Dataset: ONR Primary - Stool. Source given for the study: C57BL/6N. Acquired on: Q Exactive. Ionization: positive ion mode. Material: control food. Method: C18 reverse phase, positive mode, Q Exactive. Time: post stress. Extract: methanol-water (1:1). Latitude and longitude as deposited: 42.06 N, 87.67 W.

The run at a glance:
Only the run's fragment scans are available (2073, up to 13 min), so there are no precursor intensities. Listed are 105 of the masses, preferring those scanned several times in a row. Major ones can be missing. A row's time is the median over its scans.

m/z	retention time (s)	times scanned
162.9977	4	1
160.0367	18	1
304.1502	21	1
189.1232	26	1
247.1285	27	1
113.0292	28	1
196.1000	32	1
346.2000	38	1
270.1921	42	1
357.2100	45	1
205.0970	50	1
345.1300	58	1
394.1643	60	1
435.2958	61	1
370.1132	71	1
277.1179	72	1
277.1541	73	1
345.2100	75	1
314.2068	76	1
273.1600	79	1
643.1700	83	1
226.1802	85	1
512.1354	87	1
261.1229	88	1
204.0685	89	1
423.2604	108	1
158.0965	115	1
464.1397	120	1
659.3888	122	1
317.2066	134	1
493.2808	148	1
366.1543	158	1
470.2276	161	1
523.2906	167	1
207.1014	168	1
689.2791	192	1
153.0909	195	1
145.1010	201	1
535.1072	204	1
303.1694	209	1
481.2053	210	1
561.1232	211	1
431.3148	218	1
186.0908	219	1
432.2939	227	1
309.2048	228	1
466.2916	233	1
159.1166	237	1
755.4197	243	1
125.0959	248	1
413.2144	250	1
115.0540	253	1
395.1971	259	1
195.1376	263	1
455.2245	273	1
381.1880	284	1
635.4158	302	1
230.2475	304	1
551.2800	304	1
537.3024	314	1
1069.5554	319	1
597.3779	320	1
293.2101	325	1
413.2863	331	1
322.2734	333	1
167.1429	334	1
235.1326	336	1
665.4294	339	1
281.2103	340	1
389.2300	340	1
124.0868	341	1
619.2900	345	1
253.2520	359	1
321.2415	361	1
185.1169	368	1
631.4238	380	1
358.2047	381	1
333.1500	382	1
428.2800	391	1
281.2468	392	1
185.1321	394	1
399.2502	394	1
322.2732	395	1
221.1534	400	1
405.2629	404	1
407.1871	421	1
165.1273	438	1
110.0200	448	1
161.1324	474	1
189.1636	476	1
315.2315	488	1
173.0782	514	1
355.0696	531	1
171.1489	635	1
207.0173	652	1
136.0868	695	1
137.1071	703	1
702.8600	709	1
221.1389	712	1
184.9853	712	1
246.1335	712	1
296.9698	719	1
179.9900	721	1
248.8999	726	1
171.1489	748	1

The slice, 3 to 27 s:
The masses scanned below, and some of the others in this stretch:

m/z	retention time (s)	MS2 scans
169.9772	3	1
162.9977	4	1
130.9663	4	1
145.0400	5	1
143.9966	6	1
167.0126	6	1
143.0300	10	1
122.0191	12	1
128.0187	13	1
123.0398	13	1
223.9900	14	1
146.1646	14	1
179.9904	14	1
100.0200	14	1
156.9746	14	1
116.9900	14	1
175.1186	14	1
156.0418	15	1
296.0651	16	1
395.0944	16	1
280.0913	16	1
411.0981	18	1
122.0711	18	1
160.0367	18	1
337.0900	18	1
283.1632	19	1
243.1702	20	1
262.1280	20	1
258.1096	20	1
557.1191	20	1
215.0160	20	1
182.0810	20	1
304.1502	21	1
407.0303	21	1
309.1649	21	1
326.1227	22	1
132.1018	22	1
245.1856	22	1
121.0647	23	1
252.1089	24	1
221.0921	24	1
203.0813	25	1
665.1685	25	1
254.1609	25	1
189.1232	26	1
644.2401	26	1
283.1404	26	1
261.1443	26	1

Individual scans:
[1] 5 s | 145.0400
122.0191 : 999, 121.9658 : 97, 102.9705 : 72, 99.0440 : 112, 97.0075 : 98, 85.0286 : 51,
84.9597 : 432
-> Not annotated.

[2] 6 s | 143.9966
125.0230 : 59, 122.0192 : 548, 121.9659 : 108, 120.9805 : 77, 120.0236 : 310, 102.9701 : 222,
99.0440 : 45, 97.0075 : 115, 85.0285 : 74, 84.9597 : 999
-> Likely inorganic or metal-containing ion. A better scan would help confirm this.

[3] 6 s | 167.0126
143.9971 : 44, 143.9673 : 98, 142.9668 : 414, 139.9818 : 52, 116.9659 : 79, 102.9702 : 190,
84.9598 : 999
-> Probably not a sample metabolite as such: calcium adduct ion, CaC5H7N2O2+.

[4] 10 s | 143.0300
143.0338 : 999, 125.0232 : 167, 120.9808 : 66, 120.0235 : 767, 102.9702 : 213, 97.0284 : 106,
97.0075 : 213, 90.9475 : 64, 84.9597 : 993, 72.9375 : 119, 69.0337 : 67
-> Unknown.

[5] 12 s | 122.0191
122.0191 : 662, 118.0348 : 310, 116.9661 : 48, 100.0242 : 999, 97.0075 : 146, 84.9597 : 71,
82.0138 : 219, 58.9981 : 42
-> Probably not a sample metabolite as such: magnesium adduct ion, MgC3H7O2Na+.

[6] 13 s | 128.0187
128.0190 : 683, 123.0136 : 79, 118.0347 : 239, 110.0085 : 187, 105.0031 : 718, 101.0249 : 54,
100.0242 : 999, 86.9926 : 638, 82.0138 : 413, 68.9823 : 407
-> Probably not a sample metabolite as such: magnesium adduct ion, MgC3H6NO3+.

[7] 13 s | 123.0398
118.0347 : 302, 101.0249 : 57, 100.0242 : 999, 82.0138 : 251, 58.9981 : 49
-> Probably not a sample metabolite as such: magnesium adduct ion, MgC4H7N2O+.

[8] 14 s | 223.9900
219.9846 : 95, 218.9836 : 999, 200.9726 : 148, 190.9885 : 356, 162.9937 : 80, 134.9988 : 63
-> Likely metal adduct ion.

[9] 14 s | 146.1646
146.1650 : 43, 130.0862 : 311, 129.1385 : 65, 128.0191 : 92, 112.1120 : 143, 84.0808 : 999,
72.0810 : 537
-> C7H19N3, seen as [M+H]+; assigned to spermidine, NCCCCNCCCN. Some main peaks are unassigned, so the spectrum may be mixed.

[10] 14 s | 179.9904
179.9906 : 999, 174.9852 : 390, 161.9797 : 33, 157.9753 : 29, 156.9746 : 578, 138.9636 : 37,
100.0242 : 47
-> Likely inorganic or metal-containing ion.

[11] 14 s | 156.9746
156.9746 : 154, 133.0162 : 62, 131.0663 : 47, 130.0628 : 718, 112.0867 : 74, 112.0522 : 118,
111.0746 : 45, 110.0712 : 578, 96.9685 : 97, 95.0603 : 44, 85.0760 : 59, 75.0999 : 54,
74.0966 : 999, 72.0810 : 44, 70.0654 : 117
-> Not annotated.

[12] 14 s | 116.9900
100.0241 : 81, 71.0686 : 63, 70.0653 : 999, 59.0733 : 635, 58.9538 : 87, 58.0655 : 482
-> Likely inorganic or metal-containing ion. A better scan would help confirm this.

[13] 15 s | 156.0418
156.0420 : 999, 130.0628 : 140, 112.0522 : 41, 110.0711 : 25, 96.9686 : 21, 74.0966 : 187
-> Likely inorganic or metal-containing ion. A better scan would help confirm this.

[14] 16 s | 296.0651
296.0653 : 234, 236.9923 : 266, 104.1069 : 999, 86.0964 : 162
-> [M+K]+ of C8H20NO6P, probably Glycero-3-phosphocholine, C[N+](C)(C)CCOP(=O)([O-])OCC(O)CO. Likely class: Glycerophospholipids.
Candidates for C8H20NO6P [M+K]+, with the chance of each: Glycero-3-phosphocholine, C[N+](C)(C)CCOP(=O)([O-])OCC(O)CO, p=87% | something else, p=13%
Annotated peaks: 296.0653: C8H20KNO6P+ precursor | 236.9923: C5H11KO6P+ (C3H9N lost) | 104.1069: C5H14NO+ choline | 86.0964: C5H12N+

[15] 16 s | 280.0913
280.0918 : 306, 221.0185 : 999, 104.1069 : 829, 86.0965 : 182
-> Appears at about the same time as scan 14, and the two masses fit one molecule, C8H20NO6P, as [M+K]+ there and [M+Na]+ here. C8H20NO6P, seen as [M+Na]+; assigned to Glycero-3-phosphocholine, C[N+](C)(C)CCOP(=O)([O-])OCC(O)CO.
Candidates for C8H20NO6P [M+Na]+, with the chance of each: Glycero-3-phosphocholine, C[N+](C)(C)CCOP(=O)([O-])OCC(O)CO, p=98% | something else, p=2%
Annotated peaks: 280.0918: C8H20NNaO6P+ precursor | 221.0185: C5H11NaO6P+ (C3H9N lost) | 104.1069: C5H14NO+ choline | 86.0965: C5H12N+ (C3H8NaO6P lost)

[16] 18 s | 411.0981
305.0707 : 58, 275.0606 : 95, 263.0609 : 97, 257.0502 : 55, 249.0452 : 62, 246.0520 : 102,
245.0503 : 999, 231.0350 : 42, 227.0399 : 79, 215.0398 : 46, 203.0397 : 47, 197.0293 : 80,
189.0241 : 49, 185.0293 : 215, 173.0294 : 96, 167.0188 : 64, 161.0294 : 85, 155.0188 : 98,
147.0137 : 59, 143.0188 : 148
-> Candidate ion formulas, none certain: C15H24ClN2O7S+ 0.14.

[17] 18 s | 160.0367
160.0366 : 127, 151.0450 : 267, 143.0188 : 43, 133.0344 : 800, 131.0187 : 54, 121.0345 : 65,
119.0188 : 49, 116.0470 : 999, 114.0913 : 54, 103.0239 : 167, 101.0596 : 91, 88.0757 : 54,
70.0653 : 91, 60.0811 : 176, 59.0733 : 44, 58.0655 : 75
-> Likely formula C7H7NO2 ([M+Na]+, ion C7H7NNaO2+).

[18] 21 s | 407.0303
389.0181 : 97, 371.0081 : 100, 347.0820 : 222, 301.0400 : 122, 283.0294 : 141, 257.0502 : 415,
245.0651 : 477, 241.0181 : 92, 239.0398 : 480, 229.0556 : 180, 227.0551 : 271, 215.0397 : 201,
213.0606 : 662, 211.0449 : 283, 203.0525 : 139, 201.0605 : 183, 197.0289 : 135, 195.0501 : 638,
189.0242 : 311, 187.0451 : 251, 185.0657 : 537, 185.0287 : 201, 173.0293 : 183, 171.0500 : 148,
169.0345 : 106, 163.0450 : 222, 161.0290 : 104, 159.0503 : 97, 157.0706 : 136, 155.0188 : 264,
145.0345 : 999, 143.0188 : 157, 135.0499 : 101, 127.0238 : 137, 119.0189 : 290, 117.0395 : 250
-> Best formula C18H9F3N2O4S as [M+H]+; not identified further.
Annotated peaks: 283.0294: C15H9NO3S+• | 245.0651: C14H9F2NO+•

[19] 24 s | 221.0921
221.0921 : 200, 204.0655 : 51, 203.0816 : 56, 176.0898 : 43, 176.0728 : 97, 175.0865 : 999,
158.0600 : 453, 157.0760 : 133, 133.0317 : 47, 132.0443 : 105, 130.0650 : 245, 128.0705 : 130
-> [M+H]+ of C11H12N2O3; best candidate, uncertain: Oxindolylalanine, NC(CC1C(=O)Nc2ccccc21)C(=O)O.
Candidates for C11H12N2O3 [M+H]+, with the chance of each: Oxindolylalanine, NC(CC1C(=O)Nc2ccccc21)C(=O)O, p=54% | O=C(O)C1CC2c3ccccc3NOC2N1, p=4% | 2-(3-amino-2-oxo-3,4-dihydro-1H-quinolin-4-yl)acetic acid, NC1C(=O)Nc2ccccc2C1CC(=O)O, p=4% | O=C(O)C1CC2(O)c3ccccc3NC2N1, p=3% | something else, p=35%
Annotated peaks: 221.0921: C11H13N2O3+ precursor | 204.0655: C11H10NO3+ (NH3 lost) | 203.0816: C11H11N2O2+ (H2O lost) | 175.0865: C10H11N2O+ (CH2O2 lost) | 158.0600: C10H8NO+ (CH5NO2 lost) | 157.0760: C10H9N2+ (CH2O2 + H2O lost) | 132.0443: C8H6NO+ (C3H7NO2 lost) | 130.0650: C9H8N+ (C2H5NO3 lost) | 128.0705: C6H10NO2+ (C5H3NO lost)

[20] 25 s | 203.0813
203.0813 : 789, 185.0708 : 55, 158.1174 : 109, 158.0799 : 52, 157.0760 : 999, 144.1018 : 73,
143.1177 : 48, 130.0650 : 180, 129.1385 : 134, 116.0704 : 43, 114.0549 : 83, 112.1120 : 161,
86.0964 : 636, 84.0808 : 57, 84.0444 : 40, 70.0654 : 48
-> Elutes with scan 19, and the two masses fit one molecule, C11H12N2O3, as [M+H]+ there and [M+H-H2O]+ here. The ion is then C11H11N2O2+.
Candidates for C11H10N2O2 [M+H]+, with the chance of each: Imino-tryptophan, N=C(Cc1c[nH]c2ccccc12)C(=O)O, p=6% | 1,2,3,6-tetrahydropyrrolo[3,2-e]indole-2-carboxylic acid, O=C(O)C1Cc2c(ccc3[nH]ccc23)N1, p=4% | something else, p=90%
Annotated peaks: 203.0813: C11H11N2O2+ precursor | 185.0708: C11H9N2O+ (H2O lost) | 157.0760: C10H9N2+ (CH2O2 lost) | 130.0650: C9H8N+ (C2H3NO2 lost) | 114.0549: C5H8NO2+ (C6H3N lost) | 84.0444: C4H6NO+ (C7H5NO lost)

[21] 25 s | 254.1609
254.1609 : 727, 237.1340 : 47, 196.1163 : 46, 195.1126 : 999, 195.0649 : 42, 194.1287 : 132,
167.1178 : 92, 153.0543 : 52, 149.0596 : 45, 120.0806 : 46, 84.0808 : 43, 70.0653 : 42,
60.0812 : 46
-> The ion is C11H20N5O2+.
Annotated peaks: 254.1609: C11H20N5O2+ precursor | 237.1340: C11H17N4O2+ (NH3 lost) | 195.1126: C10H15N2O2+ (CH5N3 lost) | 194.1287: C10H16N3O+ (CH4N2O lost) | 167.1178: C9H15N2O+ (C2H5N3O lost) | 120.0806: C8H10N+ (C3H10N4O2 lost) | 84.0808: C5H10N+ (C6H10N4O2 lost) | 70.0653: C4H8N+ (C7H12N4O2 lost) | 60.0812: C3H10N+ (C8H10N4O2 lost)

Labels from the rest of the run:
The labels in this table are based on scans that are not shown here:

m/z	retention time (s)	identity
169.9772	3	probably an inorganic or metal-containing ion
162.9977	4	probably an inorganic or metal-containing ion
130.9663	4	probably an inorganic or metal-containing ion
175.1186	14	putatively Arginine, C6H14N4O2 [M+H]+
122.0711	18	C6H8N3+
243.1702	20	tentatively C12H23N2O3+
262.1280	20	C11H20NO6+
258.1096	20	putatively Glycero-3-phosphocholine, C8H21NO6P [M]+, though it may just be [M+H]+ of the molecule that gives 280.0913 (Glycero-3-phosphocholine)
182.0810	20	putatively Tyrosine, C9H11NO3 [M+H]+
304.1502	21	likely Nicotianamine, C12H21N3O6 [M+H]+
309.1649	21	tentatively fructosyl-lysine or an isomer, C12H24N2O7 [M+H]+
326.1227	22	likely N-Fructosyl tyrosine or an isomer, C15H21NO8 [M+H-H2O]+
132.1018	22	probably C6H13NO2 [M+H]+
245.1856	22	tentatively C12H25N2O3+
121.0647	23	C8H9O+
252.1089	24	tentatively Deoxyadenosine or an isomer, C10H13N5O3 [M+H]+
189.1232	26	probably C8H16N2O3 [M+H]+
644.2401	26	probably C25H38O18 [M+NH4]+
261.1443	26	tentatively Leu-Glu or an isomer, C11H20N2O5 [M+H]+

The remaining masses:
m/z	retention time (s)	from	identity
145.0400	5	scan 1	unknown
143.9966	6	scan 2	probably an inorganic or metal-containing ion
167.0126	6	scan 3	probably a calcium adduct ion
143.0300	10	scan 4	unknown
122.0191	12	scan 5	probably a magnesium adduct ion
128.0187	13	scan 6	probably a magnesium adduct ion
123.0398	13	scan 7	probably a magnesium adduct ion
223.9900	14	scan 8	probably a metal adduct ion
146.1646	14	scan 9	likely spermidine, C7H19N3 [M+H]+ (the spectrum may be mixed)
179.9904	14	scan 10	probably an inorganic or metal-containing ion
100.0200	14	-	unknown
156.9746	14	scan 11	unknown
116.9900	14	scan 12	probably an inorganic or metal-containing ion
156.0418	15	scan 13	probably an inorganic or metal-containing ion
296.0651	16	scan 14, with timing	probably [M+K]+ of the molecule that gives 280.0913 (Glycero-3-phosphocholine)
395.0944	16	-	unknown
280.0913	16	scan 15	Glycero-3-phosphocholine, C8H20NO6P [M+Na]+
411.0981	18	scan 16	unknown
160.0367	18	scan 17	probably C7H7NO2 [M+Na]+
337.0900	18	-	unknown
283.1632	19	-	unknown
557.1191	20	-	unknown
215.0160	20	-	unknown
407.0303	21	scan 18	probably C18H9F3N2O4S [M+H]+
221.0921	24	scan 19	tentatively Oxindolylalanine, C11H12N2O3 [M+H]+
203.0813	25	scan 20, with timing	probably [M+H-H2O]+ of the molecule that gives 221.0921 (tentatively Oxindolylalanine)
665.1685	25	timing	probably [M+K]+ of the molecule that gives 644.2401 (C25H38O18)
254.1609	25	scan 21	C11H20N5O2+
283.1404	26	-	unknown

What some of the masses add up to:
- At 16 s, 2 masses probably come from one molecule, Glycero-3-phosphocholine (C8H20NO6P): 280.0913 [M+Na]+ and 296.0651 [M+K]+.
- At 24 s, 2 masses probably come from one molecule, tentatively Oxindolylalanine (C11H12N2O3): 221.0921 [M+H]+ and 203.0813 [M+H-H2O]+.
- At 26 s, 2 masses probably come from one molecule, C25H38O18: 644.2401 [M+NH4]+ and 665.1685 [M+K]+.